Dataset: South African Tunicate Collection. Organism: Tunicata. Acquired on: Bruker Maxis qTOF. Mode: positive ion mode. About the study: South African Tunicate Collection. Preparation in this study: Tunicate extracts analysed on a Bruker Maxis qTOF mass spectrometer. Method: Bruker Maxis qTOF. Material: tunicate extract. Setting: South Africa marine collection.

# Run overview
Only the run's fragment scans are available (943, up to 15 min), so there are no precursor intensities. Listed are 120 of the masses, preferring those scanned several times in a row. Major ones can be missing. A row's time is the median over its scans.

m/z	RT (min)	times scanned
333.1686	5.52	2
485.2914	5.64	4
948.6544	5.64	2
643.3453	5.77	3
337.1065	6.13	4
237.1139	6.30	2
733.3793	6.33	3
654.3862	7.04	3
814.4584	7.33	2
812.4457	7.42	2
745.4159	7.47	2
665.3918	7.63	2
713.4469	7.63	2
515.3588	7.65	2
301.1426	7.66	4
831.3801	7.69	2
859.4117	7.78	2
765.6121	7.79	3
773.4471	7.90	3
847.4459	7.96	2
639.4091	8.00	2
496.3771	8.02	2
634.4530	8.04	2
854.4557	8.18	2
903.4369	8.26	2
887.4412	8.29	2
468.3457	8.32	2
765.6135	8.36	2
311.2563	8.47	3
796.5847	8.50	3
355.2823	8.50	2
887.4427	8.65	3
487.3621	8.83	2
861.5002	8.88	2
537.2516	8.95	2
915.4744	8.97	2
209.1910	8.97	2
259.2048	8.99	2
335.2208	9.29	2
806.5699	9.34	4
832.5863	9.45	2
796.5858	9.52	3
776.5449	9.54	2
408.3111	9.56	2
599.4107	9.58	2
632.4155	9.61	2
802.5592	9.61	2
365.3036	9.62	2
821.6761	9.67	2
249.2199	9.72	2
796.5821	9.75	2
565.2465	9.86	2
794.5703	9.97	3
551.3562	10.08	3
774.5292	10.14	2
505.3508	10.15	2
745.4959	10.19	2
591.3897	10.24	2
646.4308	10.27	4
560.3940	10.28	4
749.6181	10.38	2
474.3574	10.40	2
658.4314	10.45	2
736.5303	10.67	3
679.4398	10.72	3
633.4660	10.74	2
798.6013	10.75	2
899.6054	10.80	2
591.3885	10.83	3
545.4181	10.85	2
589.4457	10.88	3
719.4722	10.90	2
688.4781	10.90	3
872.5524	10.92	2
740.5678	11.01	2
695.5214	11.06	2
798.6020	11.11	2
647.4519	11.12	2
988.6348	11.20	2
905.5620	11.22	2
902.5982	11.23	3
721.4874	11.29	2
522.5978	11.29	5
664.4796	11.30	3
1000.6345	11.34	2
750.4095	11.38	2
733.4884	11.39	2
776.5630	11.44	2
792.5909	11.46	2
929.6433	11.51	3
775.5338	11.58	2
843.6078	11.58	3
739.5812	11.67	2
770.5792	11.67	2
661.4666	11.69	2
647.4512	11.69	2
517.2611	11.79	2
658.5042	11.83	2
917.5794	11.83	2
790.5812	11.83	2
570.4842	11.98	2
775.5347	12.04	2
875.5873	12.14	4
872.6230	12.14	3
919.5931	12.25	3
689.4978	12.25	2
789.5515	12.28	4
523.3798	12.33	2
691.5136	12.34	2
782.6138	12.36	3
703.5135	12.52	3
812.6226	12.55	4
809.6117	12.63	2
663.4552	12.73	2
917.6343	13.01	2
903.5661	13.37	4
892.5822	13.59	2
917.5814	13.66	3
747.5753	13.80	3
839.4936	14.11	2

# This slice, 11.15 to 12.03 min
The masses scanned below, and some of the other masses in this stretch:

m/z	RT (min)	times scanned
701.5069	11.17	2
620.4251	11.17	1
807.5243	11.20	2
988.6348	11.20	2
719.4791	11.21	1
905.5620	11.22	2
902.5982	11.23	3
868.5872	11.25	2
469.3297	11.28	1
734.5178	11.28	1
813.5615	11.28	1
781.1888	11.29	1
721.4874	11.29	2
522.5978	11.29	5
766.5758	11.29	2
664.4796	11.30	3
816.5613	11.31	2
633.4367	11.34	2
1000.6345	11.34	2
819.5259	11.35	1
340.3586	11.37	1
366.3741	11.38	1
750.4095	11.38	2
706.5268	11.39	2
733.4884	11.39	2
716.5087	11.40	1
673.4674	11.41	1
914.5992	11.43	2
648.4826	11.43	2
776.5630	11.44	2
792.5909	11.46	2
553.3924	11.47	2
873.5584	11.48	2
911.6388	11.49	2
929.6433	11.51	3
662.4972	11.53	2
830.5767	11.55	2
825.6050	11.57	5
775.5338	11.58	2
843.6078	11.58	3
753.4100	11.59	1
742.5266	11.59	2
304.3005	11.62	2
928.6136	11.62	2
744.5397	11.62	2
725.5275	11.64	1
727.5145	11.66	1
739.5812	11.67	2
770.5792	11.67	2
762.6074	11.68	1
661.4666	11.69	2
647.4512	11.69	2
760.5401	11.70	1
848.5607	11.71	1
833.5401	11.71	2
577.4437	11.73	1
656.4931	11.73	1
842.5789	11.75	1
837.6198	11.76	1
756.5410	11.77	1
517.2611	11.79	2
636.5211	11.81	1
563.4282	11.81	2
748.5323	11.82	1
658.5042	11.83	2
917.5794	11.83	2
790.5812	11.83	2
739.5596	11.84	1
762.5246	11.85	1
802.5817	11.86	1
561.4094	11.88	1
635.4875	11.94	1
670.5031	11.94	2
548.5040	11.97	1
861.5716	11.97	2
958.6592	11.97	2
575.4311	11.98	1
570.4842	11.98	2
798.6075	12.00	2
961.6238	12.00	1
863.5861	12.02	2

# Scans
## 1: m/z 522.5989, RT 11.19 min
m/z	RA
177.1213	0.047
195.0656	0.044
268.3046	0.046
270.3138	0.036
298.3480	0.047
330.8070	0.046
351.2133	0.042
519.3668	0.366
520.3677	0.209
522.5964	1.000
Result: The ion is C36H76N+. This scan alone may not settle the call.

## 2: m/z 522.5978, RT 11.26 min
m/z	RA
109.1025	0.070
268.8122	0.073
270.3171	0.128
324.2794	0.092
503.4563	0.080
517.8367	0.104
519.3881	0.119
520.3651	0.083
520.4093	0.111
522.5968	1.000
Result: Best ion formula, uncertain: C36H76N+.

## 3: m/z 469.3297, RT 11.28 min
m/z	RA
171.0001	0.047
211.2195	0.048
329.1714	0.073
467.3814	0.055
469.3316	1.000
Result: Best ion formula, uncertain: C28H46NaO4+.

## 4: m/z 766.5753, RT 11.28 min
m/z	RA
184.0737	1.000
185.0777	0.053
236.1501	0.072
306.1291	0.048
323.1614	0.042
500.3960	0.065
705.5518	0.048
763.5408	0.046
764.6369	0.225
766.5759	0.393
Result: Level 3: PC O-36:5 | C44H80NO7P | [M+H]+.

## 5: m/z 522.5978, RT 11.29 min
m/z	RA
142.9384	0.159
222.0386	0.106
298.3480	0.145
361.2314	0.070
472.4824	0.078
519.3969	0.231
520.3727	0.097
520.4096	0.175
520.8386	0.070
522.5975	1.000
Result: The ion is C36H76N+. This scan alone may not settle the call.

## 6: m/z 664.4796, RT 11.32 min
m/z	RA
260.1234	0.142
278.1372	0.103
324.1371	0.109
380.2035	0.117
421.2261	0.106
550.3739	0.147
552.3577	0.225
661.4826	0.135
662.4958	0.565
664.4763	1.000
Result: No confident match or formula.

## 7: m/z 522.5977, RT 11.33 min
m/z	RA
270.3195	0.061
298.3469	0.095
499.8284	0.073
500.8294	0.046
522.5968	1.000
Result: The ion is C36H76N+.

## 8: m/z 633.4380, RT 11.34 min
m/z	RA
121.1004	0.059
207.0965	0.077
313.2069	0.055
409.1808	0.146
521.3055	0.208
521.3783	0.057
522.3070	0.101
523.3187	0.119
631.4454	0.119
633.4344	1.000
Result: Best ion formula, uncertain: C35H62NaO8+. This scan alone may not settle the call.

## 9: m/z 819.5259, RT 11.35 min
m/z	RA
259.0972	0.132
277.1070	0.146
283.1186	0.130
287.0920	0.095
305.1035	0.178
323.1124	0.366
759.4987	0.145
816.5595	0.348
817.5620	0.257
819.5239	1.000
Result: C44H76NaO12+; most likely C44H76O12 as [M+Na]+. No structure assigned. Confidence 0.77.

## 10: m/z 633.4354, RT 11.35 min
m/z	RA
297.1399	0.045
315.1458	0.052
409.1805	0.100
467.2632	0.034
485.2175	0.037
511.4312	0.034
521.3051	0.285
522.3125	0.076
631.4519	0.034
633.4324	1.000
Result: Best ion formula, uncertain: C35H62NaO8+. This scan alone may not settle the call.

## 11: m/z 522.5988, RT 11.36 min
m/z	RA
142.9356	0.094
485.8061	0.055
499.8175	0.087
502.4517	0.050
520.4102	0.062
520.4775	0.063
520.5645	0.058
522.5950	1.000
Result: The ion is C36H76N+. This scan alone may not settle the call.

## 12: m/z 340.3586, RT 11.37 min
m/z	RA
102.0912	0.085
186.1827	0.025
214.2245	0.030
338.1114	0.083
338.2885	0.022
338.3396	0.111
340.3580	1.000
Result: The ion is C22H46NO+. This scan alone may not settle the call.

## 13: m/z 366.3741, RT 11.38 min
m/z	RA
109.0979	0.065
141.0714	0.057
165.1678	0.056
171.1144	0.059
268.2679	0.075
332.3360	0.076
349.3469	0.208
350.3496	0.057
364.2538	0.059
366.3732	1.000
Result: Mass differences fit NH3 to 349.3469. Best ion formula, uncertain: C24H48NO+. This scan alone may not settle the call.

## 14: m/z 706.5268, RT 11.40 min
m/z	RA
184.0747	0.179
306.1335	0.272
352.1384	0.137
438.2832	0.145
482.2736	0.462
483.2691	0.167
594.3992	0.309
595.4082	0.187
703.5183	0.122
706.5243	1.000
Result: Candidate ion formulas, none certain: C41H72NO8+, score 0.44.

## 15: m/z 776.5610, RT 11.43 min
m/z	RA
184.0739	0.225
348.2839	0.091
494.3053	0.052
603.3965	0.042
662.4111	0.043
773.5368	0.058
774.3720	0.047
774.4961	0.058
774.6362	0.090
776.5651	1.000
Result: Best ion formula, uncertain: C45H79NO7P+.

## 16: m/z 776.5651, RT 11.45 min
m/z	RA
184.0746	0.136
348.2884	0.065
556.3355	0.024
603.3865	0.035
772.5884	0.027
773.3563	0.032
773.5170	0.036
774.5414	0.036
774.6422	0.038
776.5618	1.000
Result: Best ion formula, uncertain: C45H79NO7P+.

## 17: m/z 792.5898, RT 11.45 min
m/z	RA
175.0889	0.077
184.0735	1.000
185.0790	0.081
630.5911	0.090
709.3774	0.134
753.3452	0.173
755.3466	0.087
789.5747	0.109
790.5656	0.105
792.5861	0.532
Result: Lipid: PC O-38:6 (C46H82NO7P, [M+H]+).

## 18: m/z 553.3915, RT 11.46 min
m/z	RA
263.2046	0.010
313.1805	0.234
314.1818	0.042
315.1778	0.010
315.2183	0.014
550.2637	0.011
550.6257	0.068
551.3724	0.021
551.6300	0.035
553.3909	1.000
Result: Best ion formula, uncertain: C30H58NaO5S+. Confidence 0.71.
Possible structures for C30H58O5S [M+Na]+ (probability):
Didodecyl 3,3'-sulphinylbispropionate, CCCCCCCCCCCCOC(=O)CC[S+]([O-])CCC(=O)OCCCCCCCCCCCC (0.37)
other (0.63)

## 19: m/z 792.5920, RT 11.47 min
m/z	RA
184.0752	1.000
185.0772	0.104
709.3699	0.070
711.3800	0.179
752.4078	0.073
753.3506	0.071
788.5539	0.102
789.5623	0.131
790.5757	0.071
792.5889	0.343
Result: Lipid: PC O-38:6 (C46H82NO7P, [M+H]+). Only the total of carbons and double bonds is known.

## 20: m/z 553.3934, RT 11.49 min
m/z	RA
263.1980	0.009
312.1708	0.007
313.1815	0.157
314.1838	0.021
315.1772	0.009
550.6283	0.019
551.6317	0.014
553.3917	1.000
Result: C30H58NaO5S+; most likely C30H58O5S as [M+Na]+. No structure assigned. Confidence 0.70.
Possible structures for C30H58O5S [M+Na]+ (probability):
Didodecyl 3,3'-sulphinylbispropionate, CCCCCCCCCCCCOC(=O)CC[S+]([O-])CCC(=O)OCCCCCCCCCCCC (0.37)
other (0.63)

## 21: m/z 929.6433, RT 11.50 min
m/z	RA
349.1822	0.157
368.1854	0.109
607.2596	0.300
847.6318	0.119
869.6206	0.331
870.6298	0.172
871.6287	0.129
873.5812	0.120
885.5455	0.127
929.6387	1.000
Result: Mass differences fit C4H8 to 873.5812, C2H4O2 to 869.6206.

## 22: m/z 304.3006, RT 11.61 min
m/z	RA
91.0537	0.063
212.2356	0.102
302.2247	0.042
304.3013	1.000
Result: The ion is C21H38N+. This scan alone may not settle the call.

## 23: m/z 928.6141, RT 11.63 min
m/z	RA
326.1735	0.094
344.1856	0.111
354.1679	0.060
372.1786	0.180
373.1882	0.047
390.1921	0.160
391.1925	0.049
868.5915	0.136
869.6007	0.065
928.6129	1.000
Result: Mass differences fit C2H4O2 to 868.5915.

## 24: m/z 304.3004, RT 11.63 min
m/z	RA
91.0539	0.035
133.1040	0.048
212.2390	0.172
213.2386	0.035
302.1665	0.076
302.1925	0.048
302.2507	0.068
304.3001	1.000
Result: The ion is C21H38N+.

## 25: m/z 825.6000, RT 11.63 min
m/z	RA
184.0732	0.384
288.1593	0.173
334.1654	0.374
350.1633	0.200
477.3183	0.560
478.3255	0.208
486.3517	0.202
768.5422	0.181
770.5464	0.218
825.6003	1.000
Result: Unassigned.

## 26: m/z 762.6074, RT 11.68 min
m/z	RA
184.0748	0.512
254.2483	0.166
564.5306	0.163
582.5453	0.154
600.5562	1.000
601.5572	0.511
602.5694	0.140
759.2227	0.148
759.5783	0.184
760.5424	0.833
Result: Mass differences fit C6H10O5 to 600.5562, C6H12O6 to 582.5453.

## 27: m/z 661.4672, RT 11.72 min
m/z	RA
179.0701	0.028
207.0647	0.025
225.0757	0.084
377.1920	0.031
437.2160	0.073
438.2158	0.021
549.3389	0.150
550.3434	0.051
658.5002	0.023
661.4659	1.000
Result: Best ion formula, uncertain: C37H66NaO8+. Confidence 0.57.

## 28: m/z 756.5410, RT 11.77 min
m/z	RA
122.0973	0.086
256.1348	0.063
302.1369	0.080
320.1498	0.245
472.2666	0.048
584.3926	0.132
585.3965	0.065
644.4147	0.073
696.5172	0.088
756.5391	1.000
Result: By mass alone: 122.0973 C8H12N+.

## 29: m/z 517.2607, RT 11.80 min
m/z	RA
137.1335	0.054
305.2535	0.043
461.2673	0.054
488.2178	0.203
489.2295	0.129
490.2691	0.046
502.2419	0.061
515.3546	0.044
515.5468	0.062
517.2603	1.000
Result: Mass differences fit C2H4 to 489.2295. By mass alone: 137.1335 C10H17+.

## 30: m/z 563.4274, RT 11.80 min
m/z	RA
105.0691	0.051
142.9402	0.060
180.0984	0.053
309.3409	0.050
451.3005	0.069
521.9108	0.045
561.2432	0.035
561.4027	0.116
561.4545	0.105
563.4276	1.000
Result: Best ion formula, uncertain: C32H60NaO6+. This scan alone may not settle the call.

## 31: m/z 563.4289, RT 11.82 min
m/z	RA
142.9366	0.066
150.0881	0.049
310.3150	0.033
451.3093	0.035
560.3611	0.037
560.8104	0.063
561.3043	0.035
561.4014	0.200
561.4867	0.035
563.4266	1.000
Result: Best ion formula, uncertain: C32H60NaO6+. This scan alone may not settle the call.

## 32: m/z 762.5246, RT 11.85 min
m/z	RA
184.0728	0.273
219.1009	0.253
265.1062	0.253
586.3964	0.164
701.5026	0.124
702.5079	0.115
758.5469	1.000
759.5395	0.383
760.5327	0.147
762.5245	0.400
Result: Mass differences fit C2H4O2 to 702.5079.

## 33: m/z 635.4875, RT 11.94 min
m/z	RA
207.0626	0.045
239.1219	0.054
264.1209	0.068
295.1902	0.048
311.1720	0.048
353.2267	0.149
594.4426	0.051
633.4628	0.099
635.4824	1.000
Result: Best ion formula, uncertain: C36H68NaO7+. This scan alone may not settle the call.

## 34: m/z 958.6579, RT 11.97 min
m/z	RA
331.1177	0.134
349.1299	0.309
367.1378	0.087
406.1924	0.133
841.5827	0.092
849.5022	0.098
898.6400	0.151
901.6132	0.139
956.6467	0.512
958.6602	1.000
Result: Mass differences fit C2H4O2 to 898.6400.

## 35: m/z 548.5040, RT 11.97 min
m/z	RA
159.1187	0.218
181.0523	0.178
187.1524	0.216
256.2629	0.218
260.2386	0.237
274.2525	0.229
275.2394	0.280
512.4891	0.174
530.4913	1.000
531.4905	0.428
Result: A weak lead: Cer 35:3;O2, C35H65NO3, [M+H]+. Confidence 0.64.

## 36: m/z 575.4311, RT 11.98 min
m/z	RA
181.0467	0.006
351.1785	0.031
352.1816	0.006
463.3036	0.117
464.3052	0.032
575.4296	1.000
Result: C33H60NaO6+; most likely C33H60O6 as [M+Na]+. No structure assigned. Confidence 0.78.
Possible structures for C33H60O6 [M+Na]+ (probability):
tris(2-ethylhexyl) cyclohexane-1,2,4-tricarboxylate, CCCCC(CC)COC(=O)C1CCC(C(=O)OCC(CC)CCCC)C(C(=O)OCC(CC)CCCC)C1 (0.30)
tris(2-ethylhexyl) cyclohexane-1,3,5-tricarboxylate, CCCCC(CC)COC(=O)C1CC(C(=O)OCC(CC)CCCC)CC(C(=O)OCC(CC)CCCC)C1 (0.10)
tris(2-ethylhexyl) cyclohexane-1,2,3-tricarboxylate, CCCCC(CC)COC(=O)C1CCCC(C(=O)OCC(CC)CCCC)C1C(=O)OCC(CC)CCCC (0.04)
tris(6-methylheptyl) cyclohexane-1,2,4-tricarboxylate, CC(C)CCCCCOC(=O)C1CCC(C(=O)OCCCCCC(C)C)C(C(=O)OCCCCCC(C)C)C1 (0.03)
other (0.53)

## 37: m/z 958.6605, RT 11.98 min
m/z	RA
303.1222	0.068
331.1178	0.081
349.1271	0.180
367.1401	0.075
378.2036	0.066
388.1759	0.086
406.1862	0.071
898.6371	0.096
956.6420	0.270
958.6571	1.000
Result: Mass differences fit C2H4O2 to 898.6371.

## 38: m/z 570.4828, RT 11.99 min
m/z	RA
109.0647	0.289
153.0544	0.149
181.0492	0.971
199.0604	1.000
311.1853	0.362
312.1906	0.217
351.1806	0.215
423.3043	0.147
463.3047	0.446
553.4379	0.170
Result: Appears at about the same time as scan 35, and the two masses fit one molecule, C35H65NO3, as [M+H]+ there and [M+Na]+ here. So this ion is probably C35H65NNaO3+.

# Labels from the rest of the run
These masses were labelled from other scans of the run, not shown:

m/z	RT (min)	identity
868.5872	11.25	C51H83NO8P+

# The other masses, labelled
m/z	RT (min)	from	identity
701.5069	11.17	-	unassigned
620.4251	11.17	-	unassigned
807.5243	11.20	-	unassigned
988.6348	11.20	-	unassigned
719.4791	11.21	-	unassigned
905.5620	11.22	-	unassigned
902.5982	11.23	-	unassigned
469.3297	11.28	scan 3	tentatively C28H46NaO4+
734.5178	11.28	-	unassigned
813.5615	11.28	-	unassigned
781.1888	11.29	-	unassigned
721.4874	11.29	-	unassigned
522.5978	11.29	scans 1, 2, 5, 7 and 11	probably C36H76N+
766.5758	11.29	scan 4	PC O-36:5, C44H80NO7P [M+H]+
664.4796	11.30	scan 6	unassigned
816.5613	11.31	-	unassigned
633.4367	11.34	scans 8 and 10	tentatively C35H62NaO8+
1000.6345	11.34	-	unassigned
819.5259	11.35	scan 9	probably C44H76O12 [M+Na]+
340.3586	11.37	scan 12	probably C22H46NO+
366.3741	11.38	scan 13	tentatively C24H48NO+
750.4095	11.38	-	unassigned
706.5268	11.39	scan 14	unassigned
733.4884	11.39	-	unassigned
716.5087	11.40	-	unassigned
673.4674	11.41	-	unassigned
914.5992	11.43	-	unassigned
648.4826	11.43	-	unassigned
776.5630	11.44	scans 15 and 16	tentatively C45H79NO7P+
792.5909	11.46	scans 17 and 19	PC O-38:6, C46H82NO7P [M+H]+
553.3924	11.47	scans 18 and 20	probably C30H58O5S [M+Na]+
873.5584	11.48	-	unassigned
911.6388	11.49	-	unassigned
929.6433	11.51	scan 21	unassigned
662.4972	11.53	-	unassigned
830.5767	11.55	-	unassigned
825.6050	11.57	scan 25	unassigned
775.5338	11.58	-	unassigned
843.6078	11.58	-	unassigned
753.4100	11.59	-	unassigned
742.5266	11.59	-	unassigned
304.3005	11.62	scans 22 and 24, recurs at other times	probably C21H38N+ (perhaps background, or a peak's tail)
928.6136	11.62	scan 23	unassigned
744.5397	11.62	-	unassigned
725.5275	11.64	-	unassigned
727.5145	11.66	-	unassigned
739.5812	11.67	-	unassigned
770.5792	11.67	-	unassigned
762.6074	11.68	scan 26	unassigned
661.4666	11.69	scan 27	tentatively C37H66NaO8+
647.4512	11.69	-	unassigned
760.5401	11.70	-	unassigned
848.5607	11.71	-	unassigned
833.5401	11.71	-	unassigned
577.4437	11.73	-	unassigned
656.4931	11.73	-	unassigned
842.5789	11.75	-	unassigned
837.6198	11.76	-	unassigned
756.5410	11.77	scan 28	unassigned
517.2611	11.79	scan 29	unassigned
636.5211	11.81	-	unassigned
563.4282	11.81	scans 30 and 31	tentatively C32H60NaO6+
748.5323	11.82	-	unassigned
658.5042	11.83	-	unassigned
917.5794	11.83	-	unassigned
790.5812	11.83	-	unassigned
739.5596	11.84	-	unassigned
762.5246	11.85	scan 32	unassigned
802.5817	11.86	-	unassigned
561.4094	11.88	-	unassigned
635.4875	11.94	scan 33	tentatively C36H68NaO7+
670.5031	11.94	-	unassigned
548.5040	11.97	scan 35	tentatively Cer 35:3;O2, C35H65NO3 [M+H]+
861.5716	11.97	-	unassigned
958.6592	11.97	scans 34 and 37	unassigned
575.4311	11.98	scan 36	probably C33H60O6 [M+Na]+
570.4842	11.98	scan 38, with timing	probably [M+Na]+ of the molecule that gives 548.5040 (tentatively Cer 35:3;O2)
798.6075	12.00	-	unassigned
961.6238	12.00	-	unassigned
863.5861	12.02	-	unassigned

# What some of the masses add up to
- At 11.97 min, 2 masses probably come from one molecule, tentatively Cer 35:3;O2 (C35H65NO3): 548.5040 [M+H]+ and 570.4842 [M+Na]+.